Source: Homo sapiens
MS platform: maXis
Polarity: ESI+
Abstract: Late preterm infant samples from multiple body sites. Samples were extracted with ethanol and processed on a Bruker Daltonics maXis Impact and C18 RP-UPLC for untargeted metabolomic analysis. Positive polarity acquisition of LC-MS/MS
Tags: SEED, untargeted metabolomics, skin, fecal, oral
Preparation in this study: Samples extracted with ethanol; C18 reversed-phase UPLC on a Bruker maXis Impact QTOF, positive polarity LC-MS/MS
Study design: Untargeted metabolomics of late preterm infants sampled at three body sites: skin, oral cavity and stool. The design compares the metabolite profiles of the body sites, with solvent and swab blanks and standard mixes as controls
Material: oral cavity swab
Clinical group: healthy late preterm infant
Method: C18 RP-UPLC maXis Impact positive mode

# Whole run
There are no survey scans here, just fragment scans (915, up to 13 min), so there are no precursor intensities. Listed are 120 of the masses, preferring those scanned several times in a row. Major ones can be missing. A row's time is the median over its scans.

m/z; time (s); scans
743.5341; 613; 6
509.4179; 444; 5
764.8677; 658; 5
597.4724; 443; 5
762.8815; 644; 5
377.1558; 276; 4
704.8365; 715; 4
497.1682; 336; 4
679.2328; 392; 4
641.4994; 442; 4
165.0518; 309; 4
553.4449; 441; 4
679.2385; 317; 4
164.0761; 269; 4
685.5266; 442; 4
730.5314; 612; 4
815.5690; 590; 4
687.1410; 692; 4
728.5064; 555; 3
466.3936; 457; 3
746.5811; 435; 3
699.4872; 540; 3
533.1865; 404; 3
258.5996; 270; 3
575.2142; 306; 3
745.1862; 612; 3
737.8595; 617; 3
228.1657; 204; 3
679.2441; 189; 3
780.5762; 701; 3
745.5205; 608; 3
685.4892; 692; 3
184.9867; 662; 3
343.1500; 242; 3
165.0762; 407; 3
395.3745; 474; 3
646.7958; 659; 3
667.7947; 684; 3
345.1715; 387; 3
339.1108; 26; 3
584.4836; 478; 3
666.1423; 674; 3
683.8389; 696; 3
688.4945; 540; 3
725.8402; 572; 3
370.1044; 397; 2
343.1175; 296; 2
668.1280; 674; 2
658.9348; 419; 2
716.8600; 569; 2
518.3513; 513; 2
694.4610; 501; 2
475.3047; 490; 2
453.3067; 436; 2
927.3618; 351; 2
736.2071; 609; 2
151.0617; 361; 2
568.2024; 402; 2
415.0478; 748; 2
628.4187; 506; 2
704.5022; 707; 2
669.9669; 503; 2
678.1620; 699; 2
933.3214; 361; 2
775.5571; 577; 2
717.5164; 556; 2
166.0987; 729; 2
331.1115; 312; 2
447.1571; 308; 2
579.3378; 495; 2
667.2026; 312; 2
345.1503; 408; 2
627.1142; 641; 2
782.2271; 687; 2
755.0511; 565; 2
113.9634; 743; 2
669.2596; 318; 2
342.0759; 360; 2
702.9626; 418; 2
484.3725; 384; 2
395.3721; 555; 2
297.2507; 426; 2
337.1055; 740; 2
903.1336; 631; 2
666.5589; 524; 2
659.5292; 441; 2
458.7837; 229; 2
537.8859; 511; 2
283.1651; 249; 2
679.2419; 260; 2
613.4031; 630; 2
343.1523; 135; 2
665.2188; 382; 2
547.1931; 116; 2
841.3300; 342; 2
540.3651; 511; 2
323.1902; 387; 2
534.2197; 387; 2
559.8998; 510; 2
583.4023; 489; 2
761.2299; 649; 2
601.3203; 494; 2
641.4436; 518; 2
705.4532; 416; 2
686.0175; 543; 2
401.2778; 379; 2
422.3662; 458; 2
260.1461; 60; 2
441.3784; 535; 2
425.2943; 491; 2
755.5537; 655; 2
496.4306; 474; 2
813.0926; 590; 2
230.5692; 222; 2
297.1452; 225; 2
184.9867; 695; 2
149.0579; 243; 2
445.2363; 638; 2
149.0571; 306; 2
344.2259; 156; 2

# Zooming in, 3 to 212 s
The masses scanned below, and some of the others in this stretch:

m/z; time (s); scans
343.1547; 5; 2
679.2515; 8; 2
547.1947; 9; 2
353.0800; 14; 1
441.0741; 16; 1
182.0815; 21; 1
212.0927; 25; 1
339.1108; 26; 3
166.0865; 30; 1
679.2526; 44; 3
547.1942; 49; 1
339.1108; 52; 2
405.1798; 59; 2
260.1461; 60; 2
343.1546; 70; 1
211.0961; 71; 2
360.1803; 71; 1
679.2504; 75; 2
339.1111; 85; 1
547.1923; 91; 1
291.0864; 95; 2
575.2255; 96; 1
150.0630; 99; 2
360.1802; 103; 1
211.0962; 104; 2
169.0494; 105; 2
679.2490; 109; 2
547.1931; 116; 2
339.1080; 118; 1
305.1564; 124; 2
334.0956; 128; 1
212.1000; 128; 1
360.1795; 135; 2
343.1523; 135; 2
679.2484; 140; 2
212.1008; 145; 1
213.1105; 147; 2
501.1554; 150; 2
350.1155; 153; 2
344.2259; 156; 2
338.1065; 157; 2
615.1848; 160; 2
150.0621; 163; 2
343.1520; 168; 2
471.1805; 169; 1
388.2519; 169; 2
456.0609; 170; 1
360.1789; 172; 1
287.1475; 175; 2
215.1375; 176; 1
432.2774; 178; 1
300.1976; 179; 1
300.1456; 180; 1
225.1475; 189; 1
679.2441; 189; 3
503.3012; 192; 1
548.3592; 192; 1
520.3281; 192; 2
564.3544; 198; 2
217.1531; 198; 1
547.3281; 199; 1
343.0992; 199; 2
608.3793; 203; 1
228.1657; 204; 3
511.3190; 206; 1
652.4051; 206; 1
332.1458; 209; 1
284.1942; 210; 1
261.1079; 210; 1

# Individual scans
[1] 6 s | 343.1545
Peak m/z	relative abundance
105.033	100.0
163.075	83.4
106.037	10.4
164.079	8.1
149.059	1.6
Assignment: Tentatively Di(propylene glycol) dibenzoate, CC(COCC(C)OC(=O)c1ccccc1)OC(=O)c1ccccc1 (C20H22O5, [M+H]+). Estimated probability 0.61. Likely class: Benzene and substituted derivatives.
Peaks:
163.075 C10H11O2+
105.033 C7H5O+
Candidates for C20H22O5 [M+H]+, with the chance of each:
Di(propylene glycol) dibenzoate, CC(COCC(C)OC(=O)c1ccccc1)OC(=O)c1ccccc1 (61%)
2-(2-benzoyloxypropoxy)propyl benzoate, CC(COC(=O)c1ccccc1)OCC(C)OC(=O)c1ccccc1 (11%)
3-(3-benzoyloxypropoxy)propyl benzoate, O=C(OCCCOCCCOC(=O)c1ccccc1)c1ccccc1 (10%)
2-(1-benzoyloxypropan-2-yloxy)propyl benzoate, CC(COC(=O)c1ccccc1)OC(C)COC(=O)c1ccccc1 (9%)
not listed (9%)

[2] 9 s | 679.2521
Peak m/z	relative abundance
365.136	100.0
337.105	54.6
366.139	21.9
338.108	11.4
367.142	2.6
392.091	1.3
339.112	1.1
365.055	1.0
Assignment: Ranked ion formulas (unconfirmed): C40H39O10+ 0.20.

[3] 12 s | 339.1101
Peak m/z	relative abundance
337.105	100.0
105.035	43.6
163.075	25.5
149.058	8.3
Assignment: [M+Na]+ of C18H18O5, probably Diethylene glycol dibenzoate, O=C(OCCOCCOC(=O)c1ccccc1)c1ccccc1. The selected precursor is its M+2 isotope peak. Estimated probability 0.70.

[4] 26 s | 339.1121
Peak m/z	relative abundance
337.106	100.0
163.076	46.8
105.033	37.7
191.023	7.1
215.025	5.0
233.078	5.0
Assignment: Tentatively Diethylene glycol dibenzoate, O=C(OCCOCCOC(=O)c1ccccc1)c1ccccc1 (C18H18O5, [M+Na]+). The selected precursor is its M+2 isotope peak. Estimated probability 0.70.

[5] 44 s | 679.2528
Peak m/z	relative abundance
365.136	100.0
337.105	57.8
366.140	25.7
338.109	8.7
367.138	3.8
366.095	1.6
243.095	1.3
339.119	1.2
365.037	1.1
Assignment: Ranked ion formulas (unconfirmed): C40H39O10+ 0.18.

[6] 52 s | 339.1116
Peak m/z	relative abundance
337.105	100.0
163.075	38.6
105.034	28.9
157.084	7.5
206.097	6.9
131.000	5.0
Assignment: [M+Na]+ of C18H18O5, probably Diethylene glycol dibenzoate, O=C(OCCOCCOC(=O)c1ccccc1)c1ccccc1. The selected precursor is its M+2 isotope peak. Estimated probability 0.76.

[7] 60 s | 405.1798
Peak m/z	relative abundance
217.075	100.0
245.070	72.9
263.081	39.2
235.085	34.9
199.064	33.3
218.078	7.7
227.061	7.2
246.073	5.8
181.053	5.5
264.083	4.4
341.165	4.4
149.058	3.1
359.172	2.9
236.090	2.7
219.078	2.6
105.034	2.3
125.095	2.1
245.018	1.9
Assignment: Ranked ion formulas (unconfirmed): C19H25N4O6+ 0.10.

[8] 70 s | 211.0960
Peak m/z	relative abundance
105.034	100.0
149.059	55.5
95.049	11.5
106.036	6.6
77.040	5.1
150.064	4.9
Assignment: [M+H]+ of C11H14O4, probably 2-(2-Hydroxyethoxy)ethyl benzoate, O=C(OCCOCCO)c1ccccc1. Estimated probability 0.75. Likely class: Benzene and substituted derivatives.
Peaks:
149.059 C9H9O2+ loss of C2H6O2
105.034 C7H5O+ benzoyl
95.049 C6H7O+
77.040 C6H5+ phenyl
Candidates for C11H14O4 [M+H]+, with the chance of each:
2-(2-Hydroxyethoxy)ethyl benzoate, O=C(OCCOCCO)c1ccccc1 (75%)
not listed (25%)

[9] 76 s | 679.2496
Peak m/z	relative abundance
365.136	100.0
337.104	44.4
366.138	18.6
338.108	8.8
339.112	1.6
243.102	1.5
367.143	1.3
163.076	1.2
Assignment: Ranked ion formulas (unconfirmed): C29H43O18+ 0.13.

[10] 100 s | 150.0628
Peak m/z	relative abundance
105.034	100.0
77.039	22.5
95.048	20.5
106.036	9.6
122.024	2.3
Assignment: Ion formula C9H9O2+; adduct and structure open. The selected precursor is its M+1 isotope peak. Estimated probability 0.97.

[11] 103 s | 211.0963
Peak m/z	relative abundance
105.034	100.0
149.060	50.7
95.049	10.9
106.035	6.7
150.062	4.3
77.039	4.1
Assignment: [M+H]+ of C11H14O4, probably 2-(2-Hydroxyethoxy)ethyl benzoate, O=C(OCCOCCO)c1ccccc1. Estimated probability 0.75. Likely class: Benzene and substituted derivatives.
Peaks:
149.060 C9H9O2+ loss of C2H6O2
105.034 C7H5O+ benzoyl
95.049 C6H7O+
77.039 C6H5+ phenyl
Candidates for C11H14O4 [M+H]+, with the chance of each:
2-(2-Hydroxyethoxy)ethyl benzoate, O=C(OCCOCCO)c1ccccc1 (75%)
not listed (25%)

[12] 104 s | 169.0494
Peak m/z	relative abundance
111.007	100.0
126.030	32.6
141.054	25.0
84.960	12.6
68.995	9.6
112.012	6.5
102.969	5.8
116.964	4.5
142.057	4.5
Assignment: Tentatively 2,6-Dimethoxyquinone, COC1=CC(=O)C=C(OC)C1=O (C8H8O4, [M+H]+). Estimated probability 0.60. Likely class: Organooxygen compounds.
Peaks:
141.054 C7H9O3+ loss of CO
111.007 C5H3O3+ loss of C3H6O
68.995 C3HO2+
Candidates for C8H8O4 [M+H]+, with the chance of each:
2,6-Dimethoxyquinone, COC1=CC(=O)C=C(OC)C1=O (60%)
2,5-Dimethoxy-1,4-benzoquinone, COC1=CC(=O)C(OC)=CC1=O (14%)
4,5-dimethoxycyclohexa-3,5-diene-1,2-dione, COC1=CC(=O)C(=O)C=C1OC (5%)
3,5-dimethoxycyclohexa-3,5-diene-1,2-dione, COC1=CC(=O)C(=O)C(OC)=C1 (4%)
not listed (17%)

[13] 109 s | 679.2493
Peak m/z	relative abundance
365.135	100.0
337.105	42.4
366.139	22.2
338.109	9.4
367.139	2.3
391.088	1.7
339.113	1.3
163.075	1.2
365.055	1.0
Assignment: Ranked ion formulas (unconfirmed): C29H43O18+ 0.15.

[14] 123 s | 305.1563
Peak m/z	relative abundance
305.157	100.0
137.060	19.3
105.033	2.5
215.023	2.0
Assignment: [M+Na]+ of C12H26O7, probably Hexaethylene glycol, OCCOCCOCCOCCOCCOCCO. Another ion of the same compound would help confirm this. Estimated probability 0.79.
Peaks:
305.157 C12H26NaO7+ precursor
137.060 C8H9O2+
105.033 C7H5O+

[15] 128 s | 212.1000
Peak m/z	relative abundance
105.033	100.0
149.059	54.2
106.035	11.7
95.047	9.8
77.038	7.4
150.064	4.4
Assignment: [M+H]+ of C11H14O4, probably 2-(2-Hydroxyethoxy)ethyl benzoate, O=C(OCCOCCO)c1ccccc1. Estimated probability 0.77. Likely class: Benzene and substituted derivatives. The selected precursor is its M+1 isotope peak.

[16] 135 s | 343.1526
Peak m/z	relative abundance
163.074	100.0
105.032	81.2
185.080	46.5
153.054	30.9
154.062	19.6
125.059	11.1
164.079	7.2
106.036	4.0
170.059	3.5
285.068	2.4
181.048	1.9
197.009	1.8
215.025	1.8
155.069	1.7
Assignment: Likely formula C20H22O5 ([M+H]+, ion C20H23O5+). Estimated probability 0.83.
Peaks:
185.080 C9H13O4+
163.074 C10H11O2+
153.054 C8H9O3+
125.059 C7H9O2+
105.032 C7H5O+

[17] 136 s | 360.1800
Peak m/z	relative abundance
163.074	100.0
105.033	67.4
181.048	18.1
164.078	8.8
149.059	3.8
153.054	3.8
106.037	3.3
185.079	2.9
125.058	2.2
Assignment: Elutes with scan 16, and the two masses fit one molecule, C20H22O5, as [M+H]+ there and [M+NH4]+ here. Tentatively Di(propylene glycol) dibenzoate, CC(COCC(C)OC(=O)c1ccccc1)OC(=O)c1ccccc1 (C20H22O5, [M+NH4]+). Estimated probability 0.62. Likely class: Benzene and substituted derivatives.
Peaks:
181.048 C9H9O4+
163.074 C10H11O2+
105.033 C7H5O+
Candidates for C20H22O5 [M+NH4]+, with the chance of each:
Di(propylene glycol) dibenzoate, CC(COCC(C)OC(=O)c1ccccc1)OC(=O)c1ccccc1 (62%)
2-(2-benzoyloxypropoxy)propyl benzoate, CC(COC(=O)c1ccccc1)OCC(C)OC(=O)c1ccccc1 (14%)
2-(1-benzoyloxypropan-2-yloxy)propyl benzoate, CC(COC(=O)c1ccccc1)OC(C)COC(=O)c1ccccc1 (6%)
3-(3-benzoyloxypropoxy)propyl benzoate, O=C(OCCCOCCCOC(=O)c1ccccc1)c1ccccc1 (4%)
not listed (14%)

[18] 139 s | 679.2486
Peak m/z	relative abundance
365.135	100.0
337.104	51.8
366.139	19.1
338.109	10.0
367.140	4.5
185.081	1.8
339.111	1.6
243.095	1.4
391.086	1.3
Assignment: Ranked ion formulas (unconfirmed): C29H43O18+ 0.22.

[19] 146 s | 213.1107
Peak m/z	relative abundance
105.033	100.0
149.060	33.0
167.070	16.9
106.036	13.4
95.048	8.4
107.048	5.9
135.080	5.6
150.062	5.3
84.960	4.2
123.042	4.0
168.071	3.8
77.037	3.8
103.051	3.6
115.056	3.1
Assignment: Likely formula C11H16O4 ([M+H]+, ion C11H17O4+). Estimated probability 0.86.
Peaks:
167.070 C9H11O3+ loss of C2H6O
149.060 C9H9O2+
135.080 C9H11O+ loss of C2H6O3
123.042 C7H7O2+ loss of C4H10O2
107.048 C7H7O+
105.033 C7H5O+
95.048 C6H7O+
Candidates for C11H16O4 [M+H]+, with the chance of each:
4-(3-hydroxypropyl)-2,6-dimethoxyphenol, COc1cc(CCCO)cc(OC)c1O (11%)
2-[2-hydroxyethoxy(phenyl)methoxy]ethanol, OCCOC(OCCO)c1ccccc1 (4%)
not listed (85%)

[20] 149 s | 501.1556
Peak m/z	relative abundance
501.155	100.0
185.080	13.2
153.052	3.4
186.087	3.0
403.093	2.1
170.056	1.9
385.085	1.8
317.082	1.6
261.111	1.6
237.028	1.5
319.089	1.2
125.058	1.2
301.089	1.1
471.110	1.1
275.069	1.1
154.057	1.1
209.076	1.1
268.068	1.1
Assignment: Tentatively Kelampayoside A, COc1cc(OC2OC(COC3OCC(O)(CO)C3O)C(O)C(O)C2O)cc(OC)c1OC or a related isomer (C20H30O13, [M+Na]+). A better scan would help confirm this. Estimated probability 0.55.
Peaks:
501.155 C20H30NaO13+ precursor
471.110 C18H24NaO13+ loss of C2H6
209.076 C9H14NaO4+
185.080 C9H13O4+

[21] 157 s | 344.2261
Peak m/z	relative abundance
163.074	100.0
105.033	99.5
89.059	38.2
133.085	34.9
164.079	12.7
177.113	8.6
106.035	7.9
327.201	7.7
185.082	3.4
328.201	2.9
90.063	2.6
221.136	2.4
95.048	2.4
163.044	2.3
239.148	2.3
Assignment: [M+NH4]+ of C14H30O8, probably heptaethylene glycol, OCCOCCOCCOCCOCCOCCOCCO. Estimated probability 0.89.
Peaks:
327.201 C14H31O8+ loss of NH3
177.113 C8H17O4+
163.074 C10H11O2+
133.085 C6H13O3+
105.033 C7H5O+
89.059 C4H9O2+
Candidates for C14H30O8 [M+NH4]+, with the chance of each:
heptaethylene glycol, OCCOCCOCCOCCOCCOCCOCCO (89%)
not listed (11%)

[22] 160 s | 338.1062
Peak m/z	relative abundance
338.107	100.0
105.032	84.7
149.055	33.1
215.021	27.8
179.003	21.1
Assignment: Tentatively Diethylene glycol dibenzoate, O=C(OCCOCCOC(=O)c1ccccc1)c1ccccc1 (C18H18O5, [M+Na]+). The selected precursor is its M+1 isotope peak. Estimated probability 0.63.

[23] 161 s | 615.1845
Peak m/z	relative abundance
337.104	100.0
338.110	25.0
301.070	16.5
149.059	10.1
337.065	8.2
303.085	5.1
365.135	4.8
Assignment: Ranked ion formulas (unconfirmed): C34H31O11+ 0.15.

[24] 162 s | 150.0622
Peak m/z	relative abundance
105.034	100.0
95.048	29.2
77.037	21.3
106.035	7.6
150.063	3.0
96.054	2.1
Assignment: Ion formula C9H9O2+; adduct and structure open. The selected precursor is its M+1 isotope peak. Estimated probability 0.91.

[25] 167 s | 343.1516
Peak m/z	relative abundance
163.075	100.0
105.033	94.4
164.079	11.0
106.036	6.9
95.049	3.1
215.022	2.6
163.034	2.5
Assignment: Tentatively Di(propylene glycol) dibenzoate, CC(COCC(C)OC(=O)c1ccccc1)OC(=O)c1ccccc1 (C20H22O5, [M+H]+). Estimated probability 0.61.
Peaks:
163.075 C10H11O2+
105.033 C7H5O+
Candidates for C20H22O5 [M+H]+, with the chance of each:
Di(propylene glycol) dibenzoate, CC(COCC(C)OC(=O)c1ccccc1)OC(=O)c1ccccc1 (61%)
2-(2-benzoyloxypropoxy)propyl benzoate, CC(COC(=O)c1ccccc1)OCC(C)OC(=O)c1ccccc1 (11%)
3-(3-benzoyloxypropoxy)propyl benzoate, O=C(OCCCOCCCOC(=O)c1ccccc1)c1ccccc1 (10%)
2-(1-benzoyloxypropan-2-yloxy)propyl benzoate, CC(COC(=O)c1ccccc1)OC(C)COC(=O)c1ccccc1 (9%)
not listed (9%)

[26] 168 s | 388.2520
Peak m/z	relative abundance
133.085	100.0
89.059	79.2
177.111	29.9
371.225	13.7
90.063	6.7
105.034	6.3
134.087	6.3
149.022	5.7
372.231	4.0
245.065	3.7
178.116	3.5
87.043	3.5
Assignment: [M+NH4]+ of C16H34O9, probably Octaethylene glycol, OCCOCCOCCOCCOCCOCCOCCOCCO. Estimated probability 0.88. Likely class: Organooxygen compounds.
Peaks:
371.225 C16H35O9+ loss of NH3
177.111 C8H17O4+
149.022 C8H5O3+
133.085 C6H13O3+
105.034 C7H5O+
89.059 C4H9O2+
Candidates for C16H34O9 [M+NH4]+, with the chance of each:
Octaethylene glycol, OCCOCCOCCOCCOCCOCCOCCOCCO (88%)
not listed (12%)

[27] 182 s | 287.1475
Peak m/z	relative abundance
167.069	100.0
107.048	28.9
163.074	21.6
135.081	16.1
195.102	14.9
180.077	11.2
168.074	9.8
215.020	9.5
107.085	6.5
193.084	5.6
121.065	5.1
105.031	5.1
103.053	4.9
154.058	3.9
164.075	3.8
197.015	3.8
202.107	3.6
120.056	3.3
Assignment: Tentatively COc1cc(CCCO)cc(OC)c1OC(CO)CO (C14H22O6, [M+H]+). Estimated probability 0.63. Likely class: Benzene and substituted derivatives.
Peaks:
195.102 C11H15O3+ loss of C3H8O3
193.084 C11H13O3+
167.069 C9H11O3+
135.081 C9H11O+
121.065 C8H9O+
107.085 C8H11+
107.048 C7H7O+
105.031 C7H5O+
103.053 C8H7+
Candidates for C14H22O6 [M+H]+, with the chance of each:
COc1cc(CCCO)cc(OC)c1OC(CO)CO (63%)
not listed (37%)

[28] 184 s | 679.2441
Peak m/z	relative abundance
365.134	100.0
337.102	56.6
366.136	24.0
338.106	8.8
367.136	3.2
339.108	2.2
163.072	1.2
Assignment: Ranked ion formulas (unconfirmed): C29H43O18+ 0.33.

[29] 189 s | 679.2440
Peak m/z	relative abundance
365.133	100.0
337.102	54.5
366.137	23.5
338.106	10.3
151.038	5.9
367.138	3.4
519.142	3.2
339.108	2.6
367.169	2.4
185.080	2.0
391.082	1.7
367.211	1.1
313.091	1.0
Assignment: Ranked ion formulas (unconfirmed): C29H43O18+ 0.49.

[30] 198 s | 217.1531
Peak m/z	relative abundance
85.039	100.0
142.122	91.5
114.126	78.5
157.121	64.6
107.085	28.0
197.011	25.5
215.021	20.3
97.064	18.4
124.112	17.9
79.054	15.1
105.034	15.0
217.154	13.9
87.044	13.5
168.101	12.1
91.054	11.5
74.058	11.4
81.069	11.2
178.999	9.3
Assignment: Best ion formula, uncertain: C10H21N2O3+. A better scan would help confirm this. Estimated probability 0.74.
Peaks:
217.154 C10H21N2O3+ precursor
168.101 C9H14NO2+
157.121 C9H17O2+ loss of CH4N2O
142.122 C8H16NO+ loss of C2H5NO2
124.112 C8H14N+ loss of C2H7NO3
114.126 C7H16N+
107.085 C8H11+
105.034 C7H5O+
97.064 C6H9O+
91.054 C7H7+
85.039 C3H5N2O+
81.069 C6H9+
79.054 C6H7+
74.058 C3H8NO+

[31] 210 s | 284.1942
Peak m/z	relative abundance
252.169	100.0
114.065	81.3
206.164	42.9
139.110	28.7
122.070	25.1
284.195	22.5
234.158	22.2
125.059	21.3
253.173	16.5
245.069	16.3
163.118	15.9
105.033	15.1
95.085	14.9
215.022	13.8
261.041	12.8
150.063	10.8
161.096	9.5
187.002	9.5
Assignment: Likely formula C14H25N3O3 ([M+H]+, ion C14H26N3O3+). A better scan would help confirm this. Estimated probability 0.82.
Peaks:
284.195 C14H26N3O3+ precursor
252.169 C13H22N3O2+ loss of CH4O
234.158 C13H20N3O+
206.164 C12H20N3+ loss of C2H6O3
161.096 C11H13O+
139.110 C9H15O+
125.059 C7H9O2+
122.070 C6H8N3+
114.065 C4H8N3O+
105.033 C7H5O+
95.085 C7H11+

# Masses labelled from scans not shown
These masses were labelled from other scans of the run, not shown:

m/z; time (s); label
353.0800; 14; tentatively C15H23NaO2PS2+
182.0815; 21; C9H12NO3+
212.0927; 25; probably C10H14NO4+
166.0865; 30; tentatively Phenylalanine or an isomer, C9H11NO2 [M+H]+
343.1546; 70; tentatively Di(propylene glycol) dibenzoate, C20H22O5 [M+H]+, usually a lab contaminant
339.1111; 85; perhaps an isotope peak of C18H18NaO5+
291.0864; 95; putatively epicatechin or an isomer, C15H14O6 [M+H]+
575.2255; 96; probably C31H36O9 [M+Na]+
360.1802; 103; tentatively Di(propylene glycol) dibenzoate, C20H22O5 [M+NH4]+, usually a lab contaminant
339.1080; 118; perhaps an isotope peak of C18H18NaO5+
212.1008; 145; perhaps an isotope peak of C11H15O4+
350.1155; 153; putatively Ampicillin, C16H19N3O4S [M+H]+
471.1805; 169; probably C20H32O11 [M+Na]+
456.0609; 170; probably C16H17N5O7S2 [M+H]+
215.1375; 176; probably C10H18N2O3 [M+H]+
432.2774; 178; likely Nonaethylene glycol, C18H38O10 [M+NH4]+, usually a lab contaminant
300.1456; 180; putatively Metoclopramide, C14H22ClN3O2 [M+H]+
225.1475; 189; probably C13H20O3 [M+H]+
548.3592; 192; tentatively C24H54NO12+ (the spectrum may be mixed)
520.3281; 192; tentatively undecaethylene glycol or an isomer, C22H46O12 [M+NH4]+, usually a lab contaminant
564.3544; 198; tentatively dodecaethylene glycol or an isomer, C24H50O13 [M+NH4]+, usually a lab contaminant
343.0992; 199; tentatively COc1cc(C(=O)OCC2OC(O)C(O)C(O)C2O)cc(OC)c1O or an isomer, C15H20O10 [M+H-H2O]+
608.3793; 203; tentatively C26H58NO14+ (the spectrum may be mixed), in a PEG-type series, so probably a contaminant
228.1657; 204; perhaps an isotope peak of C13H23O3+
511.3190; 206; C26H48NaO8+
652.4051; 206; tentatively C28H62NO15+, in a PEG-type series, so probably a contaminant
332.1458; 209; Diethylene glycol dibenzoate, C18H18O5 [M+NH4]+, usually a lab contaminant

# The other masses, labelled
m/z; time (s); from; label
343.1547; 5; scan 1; tentatively Di(propylene glycol) dibenzoate, C20H22O5 [M+H]+, usually a lab contaminant
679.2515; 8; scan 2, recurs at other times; unlabelled (perhaps background, or a peak's tail)
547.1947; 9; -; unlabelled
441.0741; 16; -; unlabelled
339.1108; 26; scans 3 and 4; perhaps an isotope peak of C18H18NaO5+
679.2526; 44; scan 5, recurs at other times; unlabelled (perhaps background, or a peak's tail)
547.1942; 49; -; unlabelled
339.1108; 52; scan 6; perhaps an isotope peak of C18H18NaO5+
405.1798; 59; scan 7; unlabelled
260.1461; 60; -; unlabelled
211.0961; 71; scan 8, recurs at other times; likely 2-(2-Hydroxyethoxy)ethyl benzoate, C11H14O4 [M+H]+, usually a lab contaminant (perhaps background, or a peak's tail)
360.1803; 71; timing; probably [M+NH4]+ of the molecule that gives 343.1546 (tentatively Di(propylene glycol) dibenzoate), usually a lab contaminant
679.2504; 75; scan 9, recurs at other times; unlabelled (perhaps background, or a peak's tail)
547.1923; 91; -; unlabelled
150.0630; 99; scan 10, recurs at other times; perhaps an isotope peak of C9H9O2+ (perhaps background, or a peak's tail)
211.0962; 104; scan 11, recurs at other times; likely 2-(2-Hydroxyethoxy)ethyl benzoate, C11H14O4 [M+H]+, usually a lab contaminant (perhaps background, or a peak's tail)
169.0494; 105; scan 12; tentatively 2,6-Dimethoxyquinone, C8H8O4 [M+H]+
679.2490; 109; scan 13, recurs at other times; unlabelled (perhaps background, or a peak's tail)
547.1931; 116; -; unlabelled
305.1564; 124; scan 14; likely Hexaethylene glycol, C12H26O7 [M+Na]+, usually a lab contaminant
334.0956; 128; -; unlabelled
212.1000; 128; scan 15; perhaps an isotope peak of C11H15O4+
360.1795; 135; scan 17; tentatively Di(propylene glycol) dibenzoate, C20H22O5 [M+NH4]+, usually a lab contaminant
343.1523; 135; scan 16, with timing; probably [M+H]+ of the molecule that gives 360.1795 (tentatively Di(propylene glycol) dibenzoate), usually a lab contaminant
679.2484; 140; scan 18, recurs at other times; unlabelled (perhaps background, or a peak's tail)
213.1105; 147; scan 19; probably C11H16O4 [M+H]+
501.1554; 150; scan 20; tentatively Kelampayoside A or an isomer, C20H30O13 [M+Na]+
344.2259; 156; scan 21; likely heptaethylene glycol, C14H30O8 [M+NH4]+, usually a lab contaminant
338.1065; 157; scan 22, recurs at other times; perhaps an isotope peak of C18H18NaO5+ (perhaps background, or a peak's tail)
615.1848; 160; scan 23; unlabelled
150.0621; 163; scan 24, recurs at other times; perhaps an isotope peak of C9H9O2+ (perhaps background, or a peak's tail)
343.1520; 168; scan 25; tentatively Di(propylene glycol) dibenzoate, C20H22O5 [M+H]+, usually a lab contaminant
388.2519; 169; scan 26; likely Octaethylene glycol, C16H34O9 [M+NH4]+, usually a lab contaminant
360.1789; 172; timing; probably [M+NH4]+ of the molecule that gives 343.1520 (tentatively Di(propylene glycol) dibenzoate), usually a lab contaminant
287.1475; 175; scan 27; tentatively COc1cc(CCCO)cc(OC)c1OC(CO)CO, C14H22O6 [M+H]+
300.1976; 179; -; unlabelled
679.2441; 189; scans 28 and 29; unlabelled
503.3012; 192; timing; probably [M+H]+ of the molecule that gives 520.3281 (tentatively undecaethylene glycol or an isomer), usually a lab contaminant
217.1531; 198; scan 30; tentatively C10H21N2O3+
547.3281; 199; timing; probably [M+H]+ of the molecule that gives 564.3544 (tentatively dodecaethylene glycol or an isomer), usually a lab contaminant
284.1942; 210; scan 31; probably C14H25N3O3 [M+H]+
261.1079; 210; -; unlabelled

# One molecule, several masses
- At 70 s, 2 masses probably come from one molecule, tentatively Di(propylene glycol) dibenzoate (C20H22O5), usually a lab contaminant: 343.1546 [M+H]+ and 360.1803 [M+NH4]+.
- At 135 s, 2 masses probably come from one molecule, tentatively Di(propylene glycol) dibenzoate (C20H22O5), usually a lab contaminant: 360.1795 [M+NH4]+ and 343.1523 [M+H]+.
- At 168 s, 2 masses probably come from one molecule, tentatively Di(propylene glycol) dibenzoate (C20H22O5), usually a lab contaminant: 343.1520 [M+H]+ and 360.1789 [M+NH4]+.
- At 192 s, 2 masses probably come from one molecule, tentatively undecaethylene glycol or an isomer (C22H46O12), usually a lab contaminant: 520.3281 [M+NH4]+ and 503.3012 [M+H]+.
- At 198 s, 2 masses probably come from one molecule, tentatively dodecaethylene glycol or an isomer (C24H50O13), usually a lab contaminant: 564.3544 [M+NH4]+ and 547.3281 [M+H]+.